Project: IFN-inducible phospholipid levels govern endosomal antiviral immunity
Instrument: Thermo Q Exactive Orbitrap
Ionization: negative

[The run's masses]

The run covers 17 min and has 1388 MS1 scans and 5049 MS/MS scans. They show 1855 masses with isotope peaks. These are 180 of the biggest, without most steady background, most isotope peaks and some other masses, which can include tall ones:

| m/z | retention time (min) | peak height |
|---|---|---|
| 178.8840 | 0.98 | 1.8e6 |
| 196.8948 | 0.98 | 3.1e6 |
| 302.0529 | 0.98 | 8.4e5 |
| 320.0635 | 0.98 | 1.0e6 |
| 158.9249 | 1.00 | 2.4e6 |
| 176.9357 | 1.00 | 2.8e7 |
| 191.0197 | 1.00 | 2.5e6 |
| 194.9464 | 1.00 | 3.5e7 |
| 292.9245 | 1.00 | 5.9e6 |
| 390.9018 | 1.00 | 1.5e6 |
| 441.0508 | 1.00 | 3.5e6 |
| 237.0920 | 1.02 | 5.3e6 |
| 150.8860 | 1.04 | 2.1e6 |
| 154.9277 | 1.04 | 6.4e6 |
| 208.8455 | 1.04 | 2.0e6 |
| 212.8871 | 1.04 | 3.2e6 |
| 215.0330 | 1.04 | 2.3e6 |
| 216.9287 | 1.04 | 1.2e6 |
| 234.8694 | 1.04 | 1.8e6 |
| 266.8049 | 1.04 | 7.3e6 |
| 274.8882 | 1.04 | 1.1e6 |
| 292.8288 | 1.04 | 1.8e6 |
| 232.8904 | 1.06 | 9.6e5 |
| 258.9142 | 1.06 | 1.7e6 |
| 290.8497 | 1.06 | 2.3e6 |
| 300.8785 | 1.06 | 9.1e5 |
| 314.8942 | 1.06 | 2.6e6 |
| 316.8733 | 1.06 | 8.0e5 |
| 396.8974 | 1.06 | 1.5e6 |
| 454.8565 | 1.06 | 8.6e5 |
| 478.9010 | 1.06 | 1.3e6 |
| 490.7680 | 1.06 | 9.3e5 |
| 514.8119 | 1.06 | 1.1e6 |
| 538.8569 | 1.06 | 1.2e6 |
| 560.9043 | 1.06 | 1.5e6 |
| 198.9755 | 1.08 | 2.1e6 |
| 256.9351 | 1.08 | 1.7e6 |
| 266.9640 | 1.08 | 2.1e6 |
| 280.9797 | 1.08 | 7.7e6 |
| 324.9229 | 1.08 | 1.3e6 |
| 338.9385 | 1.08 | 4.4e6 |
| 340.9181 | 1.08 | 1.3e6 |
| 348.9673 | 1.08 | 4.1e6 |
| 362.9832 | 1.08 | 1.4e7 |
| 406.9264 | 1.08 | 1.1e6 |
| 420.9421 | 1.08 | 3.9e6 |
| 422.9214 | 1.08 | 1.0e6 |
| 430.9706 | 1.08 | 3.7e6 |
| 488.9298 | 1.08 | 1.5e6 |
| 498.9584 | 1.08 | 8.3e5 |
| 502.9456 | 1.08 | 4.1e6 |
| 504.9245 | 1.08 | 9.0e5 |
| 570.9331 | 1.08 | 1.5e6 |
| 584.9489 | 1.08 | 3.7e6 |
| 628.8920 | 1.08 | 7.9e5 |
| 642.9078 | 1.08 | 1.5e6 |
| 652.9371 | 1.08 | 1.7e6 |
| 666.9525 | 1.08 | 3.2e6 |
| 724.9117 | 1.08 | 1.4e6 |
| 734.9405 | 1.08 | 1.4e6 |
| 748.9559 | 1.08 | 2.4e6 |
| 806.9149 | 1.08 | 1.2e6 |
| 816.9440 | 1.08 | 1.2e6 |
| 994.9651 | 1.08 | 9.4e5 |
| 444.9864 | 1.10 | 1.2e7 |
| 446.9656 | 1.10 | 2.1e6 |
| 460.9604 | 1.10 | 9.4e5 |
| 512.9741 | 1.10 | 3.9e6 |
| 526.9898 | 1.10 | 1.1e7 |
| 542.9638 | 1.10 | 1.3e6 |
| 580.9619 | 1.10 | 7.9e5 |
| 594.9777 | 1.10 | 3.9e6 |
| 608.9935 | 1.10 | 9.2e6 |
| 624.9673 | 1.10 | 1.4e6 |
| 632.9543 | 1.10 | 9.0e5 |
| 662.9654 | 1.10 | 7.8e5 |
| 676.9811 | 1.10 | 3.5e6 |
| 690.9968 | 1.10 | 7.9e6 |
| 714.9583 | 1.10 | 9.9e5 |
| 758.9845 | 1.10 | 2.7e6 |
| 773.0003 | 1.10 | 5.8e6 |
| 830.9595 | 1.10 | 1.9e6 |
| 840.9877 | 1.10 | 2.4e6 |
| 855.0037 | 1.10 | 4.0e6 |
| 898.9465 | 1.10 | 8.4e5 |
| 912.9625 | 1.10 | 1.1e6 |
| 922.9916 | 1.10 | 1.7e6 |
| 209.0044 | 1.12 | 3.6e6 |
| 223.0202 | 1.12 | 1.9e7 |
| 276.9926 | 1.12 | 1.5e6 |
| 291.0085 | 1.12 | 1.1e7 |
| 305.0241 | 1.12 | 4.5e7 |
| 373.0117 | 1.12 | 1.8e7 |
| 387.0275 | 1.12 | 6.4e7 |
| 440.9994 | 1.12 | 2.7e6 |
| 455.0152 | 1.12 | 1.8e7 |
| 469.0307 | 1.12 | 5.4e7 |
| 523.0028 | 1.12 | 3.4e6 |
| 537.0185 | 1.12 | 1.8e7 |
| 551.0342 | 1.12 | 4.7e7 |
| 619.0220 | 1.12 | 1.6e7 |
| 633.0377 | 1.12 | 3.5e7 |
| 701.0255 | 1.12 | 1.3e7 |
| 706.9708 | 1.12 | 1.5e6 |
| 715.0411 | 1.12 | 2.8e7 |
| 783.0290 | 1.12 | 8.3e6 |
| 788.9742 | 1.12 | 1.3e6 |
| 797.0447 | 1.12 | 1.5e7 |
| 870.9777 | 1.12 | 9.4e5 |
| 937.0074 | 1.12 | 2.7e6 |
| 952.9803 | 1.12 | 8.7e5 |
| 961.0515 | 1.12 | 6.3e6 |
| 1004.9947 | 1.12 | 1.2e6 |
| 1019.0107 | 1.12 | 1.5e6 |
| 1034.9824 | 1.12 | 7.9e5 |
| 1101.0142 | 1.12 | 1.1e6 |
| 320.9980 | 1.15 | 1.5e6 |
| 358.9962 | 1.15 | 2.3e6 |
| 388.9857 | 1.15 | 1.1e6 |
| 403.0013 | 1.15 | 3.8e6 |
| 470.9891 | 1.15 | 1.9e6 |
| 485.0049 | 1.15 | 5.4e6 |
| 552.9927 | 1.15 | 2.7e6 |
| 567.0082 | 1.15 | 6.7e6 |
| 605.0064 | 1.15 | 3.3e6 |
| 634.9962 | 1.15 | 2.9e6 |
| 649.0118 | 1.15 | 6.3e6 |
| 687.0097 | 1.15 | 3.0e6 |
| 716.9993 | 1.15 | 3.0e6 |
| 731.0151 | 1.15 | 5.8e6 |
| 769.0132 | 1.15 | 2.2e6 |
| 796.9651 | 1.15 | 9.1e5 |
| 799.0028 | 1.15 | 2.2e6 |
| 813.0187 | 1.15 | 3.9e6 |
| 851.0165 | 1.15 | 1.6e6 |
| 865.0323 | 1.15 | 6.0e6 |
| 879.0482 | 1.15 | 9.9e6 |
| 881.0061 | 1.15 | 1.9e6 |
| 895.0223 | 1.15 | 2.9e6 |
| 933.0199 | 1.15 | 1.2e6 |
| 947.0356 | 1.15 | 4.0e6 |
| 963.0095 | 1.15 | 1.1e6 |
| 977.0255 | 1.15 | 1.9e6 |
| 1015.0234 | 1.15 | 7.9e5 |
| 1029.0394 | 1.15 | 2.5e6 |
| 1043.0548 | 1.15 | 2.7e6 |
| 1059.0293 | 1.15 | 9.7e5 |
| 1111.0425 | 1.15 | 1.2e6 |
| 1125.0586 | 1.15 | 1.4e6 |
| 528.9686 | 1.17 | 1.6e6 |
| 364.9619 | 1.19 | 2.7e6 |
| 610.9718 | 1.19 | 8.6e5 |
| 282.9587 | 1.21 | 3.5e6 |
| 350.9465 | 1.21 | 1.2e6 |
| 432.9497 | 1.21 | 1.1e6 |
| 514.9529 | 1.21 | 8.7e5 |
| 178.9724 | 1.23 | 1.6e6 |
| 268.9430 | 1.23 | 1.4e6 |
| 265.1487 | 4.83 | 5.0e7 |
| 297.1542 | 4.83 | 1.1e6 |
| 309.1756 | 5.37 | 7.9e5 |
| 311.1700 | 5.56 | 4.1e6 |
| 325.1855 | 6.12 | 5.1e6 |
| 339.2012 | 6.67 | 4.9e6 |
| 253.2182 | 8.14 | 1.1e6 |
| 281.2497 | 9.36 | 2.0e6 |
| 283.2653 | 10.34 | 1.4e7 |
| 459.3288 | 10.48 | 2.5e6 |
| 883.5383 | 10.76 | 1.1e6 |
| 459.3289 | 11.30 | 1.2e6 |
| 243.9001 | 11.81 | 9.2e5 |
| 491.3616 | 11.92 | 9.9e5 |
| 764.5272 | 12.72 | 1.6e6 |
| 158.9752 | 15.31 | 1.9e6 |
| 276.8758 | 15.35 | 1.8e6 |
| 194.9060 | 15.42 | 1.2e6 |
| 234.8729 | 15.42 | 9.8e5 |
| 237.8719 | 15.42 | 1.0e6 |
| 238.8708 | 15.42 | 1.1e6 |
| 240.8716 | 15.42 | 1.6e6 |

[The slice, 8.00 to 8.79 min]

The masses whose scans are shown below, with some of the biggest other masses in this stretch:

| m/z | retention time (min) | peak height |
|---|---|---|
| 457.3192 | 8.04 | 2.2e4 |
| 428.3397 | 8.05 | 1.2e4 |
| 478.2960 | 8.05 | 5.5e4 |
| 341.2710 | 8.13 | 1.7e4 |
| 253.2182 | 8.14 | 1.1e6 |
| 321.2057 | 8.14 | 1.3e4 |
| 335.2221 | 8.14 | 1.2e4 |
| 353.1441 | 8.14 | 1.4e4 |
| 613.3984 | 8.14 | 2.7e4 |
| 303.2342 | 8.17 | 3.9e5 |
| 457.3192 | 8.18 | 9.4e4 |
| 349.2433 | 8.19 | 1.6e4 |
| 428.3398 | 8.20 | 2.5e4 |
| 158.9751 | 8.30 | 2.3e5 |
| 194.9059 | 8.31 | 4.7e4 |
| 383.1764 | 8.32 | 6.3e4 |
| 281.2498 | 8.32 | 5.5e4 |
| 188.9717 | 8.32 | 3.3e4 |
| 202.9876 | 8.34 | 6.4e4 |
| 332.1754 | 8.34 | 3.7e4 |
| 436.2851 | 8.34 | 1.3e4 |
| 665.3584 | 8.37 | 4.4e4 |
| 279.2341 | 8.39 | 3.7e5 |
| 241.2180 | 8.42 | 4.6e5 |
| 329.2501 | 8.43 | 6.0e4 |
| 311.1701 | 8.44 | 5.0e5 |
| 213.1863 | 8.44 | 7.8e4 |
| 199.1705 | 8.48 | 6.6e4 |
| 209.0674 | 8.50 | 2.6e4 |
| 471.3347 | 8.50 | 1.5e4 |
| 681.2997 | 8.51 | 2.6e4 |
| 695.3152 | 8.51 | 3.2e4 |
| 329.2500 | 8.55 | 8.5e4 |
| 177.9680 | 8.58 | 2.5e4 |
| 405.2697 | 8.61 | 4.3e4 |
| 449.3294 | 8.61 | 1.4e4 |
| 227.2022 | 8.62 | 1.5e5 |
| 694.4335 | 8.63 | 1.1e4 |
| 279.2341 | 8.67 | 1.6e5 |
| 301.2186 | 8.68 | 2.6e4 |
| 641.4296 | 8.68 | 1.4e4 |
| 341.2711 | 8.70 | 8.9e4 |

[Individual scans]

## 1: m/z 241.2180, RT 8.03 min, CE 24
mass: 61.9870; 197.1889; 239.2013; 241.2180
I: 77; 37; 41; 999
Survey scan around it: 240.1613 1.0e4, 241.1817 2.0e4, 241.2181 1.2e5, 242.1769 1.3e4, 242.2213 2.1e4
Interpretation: The ion is C15H29O2-. This scan alone may not settle the call.

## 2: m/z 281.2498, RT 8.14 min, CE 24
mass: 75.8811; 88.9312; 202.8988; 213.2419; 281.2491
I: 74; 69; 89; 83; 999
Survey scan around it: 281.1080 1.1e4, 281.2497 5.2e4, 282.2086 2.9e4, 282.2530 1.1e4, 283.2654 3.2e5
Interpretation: Tentative composition C18H33O2-.

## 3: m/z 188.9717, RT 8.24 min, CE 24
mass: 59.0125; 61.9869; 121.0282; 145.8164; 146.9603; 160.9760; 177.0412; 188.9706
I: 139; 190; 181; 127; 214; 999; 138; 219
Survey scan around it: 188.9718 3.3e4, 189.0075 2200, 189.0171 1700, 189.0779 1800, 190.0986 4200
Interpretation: Mass differences fit CO to 160.9760, C2H2O to 146.9603.

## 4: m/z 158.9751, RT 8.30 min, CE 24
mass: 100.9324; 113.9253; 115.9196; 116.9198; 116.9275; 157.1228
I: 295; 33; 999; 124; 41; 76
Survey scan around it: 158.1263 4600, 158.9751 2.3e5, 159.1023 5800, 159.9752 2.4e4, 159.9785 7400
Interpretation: Reads as inorganic or metal-containing ion. (p = 0.80)

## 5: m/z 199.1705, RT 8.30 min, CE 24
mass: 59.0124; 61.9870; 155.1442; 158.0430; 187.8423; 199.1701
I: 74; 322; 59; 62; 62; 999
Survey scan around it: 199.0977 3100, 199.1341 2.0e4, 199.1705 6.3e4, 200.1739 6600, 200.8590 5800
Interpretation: Reads as inorganic or metal-containing ion. This scan alone may not settle the call. (p = 0.78)

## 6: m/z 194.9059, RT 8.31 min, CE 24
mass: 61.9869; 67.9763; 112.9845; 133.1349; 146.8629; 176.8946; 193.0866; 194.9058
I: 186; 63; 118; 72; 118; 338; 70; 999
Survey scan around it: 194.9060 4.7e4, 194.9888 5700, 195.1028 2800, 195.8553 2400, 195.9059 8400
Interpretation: Reads as inorganic or metal-containing ion. (p = 0.80)

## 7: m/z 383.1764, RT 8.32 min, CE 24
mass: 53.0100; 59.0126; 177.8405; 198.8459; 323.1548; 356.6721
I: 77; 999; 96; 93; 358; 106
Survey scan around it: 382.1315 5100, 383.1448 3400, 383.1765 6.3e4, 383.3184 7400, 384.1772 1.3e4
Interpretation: Tentative composition C16H31O8S-.

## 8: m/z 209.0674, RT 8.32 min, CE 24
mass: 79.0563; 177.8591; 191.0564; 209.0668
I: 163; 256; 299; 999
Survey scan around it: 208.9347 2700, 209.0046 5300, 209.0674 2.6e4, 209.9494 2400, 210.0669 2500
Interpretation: Tentative composition C7H13O7-. This scan alone may not settle the call. (p = 0.74).
Annotated peaks:
  79.0563 C6H7-
  191.0564 C7H11O6- (H2O lost)
  209.0668 precursor

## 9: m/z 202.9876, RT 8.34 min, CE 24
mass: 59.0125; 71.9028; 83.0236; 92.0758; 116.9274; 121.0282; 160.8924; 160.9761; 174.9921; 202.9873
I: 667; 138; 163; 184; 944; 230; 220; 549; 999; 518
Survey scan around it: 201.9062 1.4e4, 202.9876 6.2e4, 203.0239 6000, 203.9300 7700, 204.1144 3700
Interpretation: Mass differences fit CO to 174.9921, C2H2O to 160.9761.

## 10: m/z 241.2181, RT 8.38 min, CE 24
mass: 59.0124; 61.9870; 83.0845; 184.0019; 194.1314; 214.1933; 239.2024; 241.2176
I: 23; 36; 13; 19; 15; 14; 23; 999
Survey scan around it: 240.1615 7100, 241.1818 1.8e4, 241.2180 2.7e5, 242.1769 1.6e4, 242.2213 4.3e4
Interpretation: Tentative composition C15H29O2-. This scan alone may not settle the call.

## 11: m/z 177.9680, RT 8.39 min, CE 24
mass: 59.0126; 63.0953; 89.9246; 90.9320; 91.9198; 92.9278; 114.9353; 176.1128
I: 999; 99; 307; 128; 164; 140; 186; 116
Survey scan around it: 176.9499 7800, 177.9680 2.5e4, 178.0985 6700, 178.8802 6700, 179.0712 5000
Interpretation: Reads as inorganic or metal-containing ion. (p = 0.80)

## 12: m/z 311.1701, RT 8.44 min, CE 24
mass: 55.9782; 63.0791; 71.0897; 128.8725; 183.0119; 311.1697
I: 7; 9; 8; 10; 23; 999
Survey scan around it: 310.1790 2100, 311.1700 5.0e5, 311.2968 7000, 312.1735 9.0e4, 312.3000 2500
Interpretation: [M-H]- of C17H28O3S; a weak lead is C11-LAS, CCCCCCC(CCCC)c1ccc(S(=O)(=O)O)cc1 or something close to it.

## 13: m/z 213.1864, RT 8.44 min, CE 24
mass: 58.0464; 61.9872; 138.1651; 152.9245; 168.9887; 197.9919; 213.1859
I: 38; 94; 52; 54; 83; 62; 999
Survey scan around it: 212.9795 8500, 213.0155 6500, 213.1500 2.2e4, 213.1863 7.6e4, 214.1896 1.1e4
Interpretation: Tentative composition C13H25O2-.

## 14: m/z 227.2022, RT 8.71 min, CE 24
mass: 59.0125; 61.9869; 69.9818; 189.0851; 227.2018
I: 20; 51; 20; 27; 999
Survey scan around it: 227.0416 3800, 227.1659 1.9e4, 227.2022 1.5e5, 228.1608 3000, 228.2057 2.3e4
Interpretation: Tentative composition C14H27O2-. This scan alone may not settle the call.

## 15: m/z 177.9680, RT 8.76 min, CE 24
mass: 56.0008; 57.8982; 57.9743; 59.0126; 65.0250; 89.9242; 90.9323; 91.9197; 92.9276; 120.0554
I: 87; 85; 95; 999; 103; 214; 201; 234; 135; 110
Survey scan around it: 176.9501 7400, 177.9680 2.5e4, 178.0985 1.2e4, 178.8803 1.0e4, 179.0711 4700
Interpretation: Reads as inorganic or metal-containing ion. (p = 0.80)

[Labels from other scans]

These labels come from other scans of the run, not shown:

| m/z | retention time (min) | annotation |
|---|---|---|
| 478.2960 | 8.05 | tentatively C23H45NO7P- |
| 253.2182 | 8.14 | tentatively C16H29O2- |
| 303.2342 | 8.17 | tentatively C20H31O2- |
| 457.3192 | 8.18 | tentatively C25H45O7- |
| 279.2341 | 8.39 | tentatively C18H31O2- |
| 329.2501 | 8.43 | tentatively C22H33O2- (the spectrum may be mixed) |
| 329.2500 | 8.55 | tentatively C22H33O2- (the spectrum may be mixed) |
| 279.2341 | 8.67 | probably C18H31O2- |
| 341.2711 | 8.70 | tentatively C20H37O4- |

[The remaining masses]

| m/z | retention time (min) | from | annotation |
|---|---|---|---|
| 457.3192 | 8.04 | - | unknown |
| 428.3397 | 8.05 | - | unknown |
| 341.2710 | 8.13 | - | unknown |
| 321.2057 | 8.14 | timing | probably [M-H+HCOONa]- of the molecule that gives 253.2182 (tentatively C16H30O2) |
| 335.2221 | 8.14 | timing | probably [M-H+CH3COONa]- of the molecule that gives 253.2182 (tentatively C16H30O2) |
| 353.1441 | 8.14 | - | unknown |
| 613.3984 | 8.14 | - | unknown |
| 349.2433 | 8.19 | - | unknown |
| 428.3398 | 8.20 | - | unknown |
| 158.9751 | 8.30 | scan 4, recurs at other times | probably an inorganic or metal-containing ion (perhaps background, or a peak's tail) |
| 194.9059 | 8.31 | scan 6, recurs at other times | probably an inorganic or metal-containing ion (perhaps background, or a peak's tail) |
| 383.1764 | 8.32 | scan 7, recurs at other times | tentatively C16H31O8S- (perhaps background, or a peak's tail) |
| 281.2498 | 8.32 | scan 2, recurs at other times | tentatively C18H33O2- (perhaps background, or a peak's tail) |
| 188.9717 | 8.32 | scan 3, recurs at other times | unknown (perhaps background, or a peak's tail) |
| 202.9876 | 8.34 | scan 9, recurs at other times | unknown (perhaps background, or a peak's tail) |
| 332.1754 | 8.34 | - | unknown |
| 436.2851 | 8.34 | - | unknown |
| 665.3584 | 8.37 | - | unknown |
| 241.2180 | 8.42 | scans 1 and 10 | probably C15H29O2- |
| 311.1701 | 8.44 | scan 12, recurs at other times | tentatively C11-LAS or an isomer, C17H28O3S [M-H]-, usually a lab contaminant (perhaps background, or a peak's tail) |
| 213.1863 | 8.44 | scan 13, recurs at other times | tentatively C13H25O2- (perhaps background, or a peak's tail) |
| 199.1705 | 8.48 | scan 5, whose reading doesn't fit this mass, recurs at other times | unknown (perhaps background, or a peak's tail) |
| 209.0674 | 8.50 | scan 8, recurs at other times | tentatively C7H13O7- (perhaps background, or a peak's tail) |
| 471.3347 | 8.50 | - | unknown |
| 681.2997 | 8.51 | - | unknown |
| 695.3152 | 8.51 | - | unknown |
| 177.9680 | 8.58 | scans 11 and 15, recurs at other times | probably an inorganic or metal-containing ion (perhaps background, or a peak's tail) |
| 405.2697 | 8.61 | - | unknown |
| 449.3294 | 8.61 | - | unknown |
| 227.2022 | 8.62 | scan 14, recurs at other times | tentatively C14H27O2- (perhaps background, or a peak's tail) |
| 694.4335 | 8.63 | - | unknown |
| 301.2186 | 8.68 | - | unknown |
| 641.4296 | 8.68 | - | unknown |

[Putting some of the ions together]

- At 8.14 min, 3 masses probably come from one molecule, C16H30O2: 253.2182 [M-H]-, 321.2057 [M-H+HCOONa]- and 335.2221 [M-H+CH3COONa]-.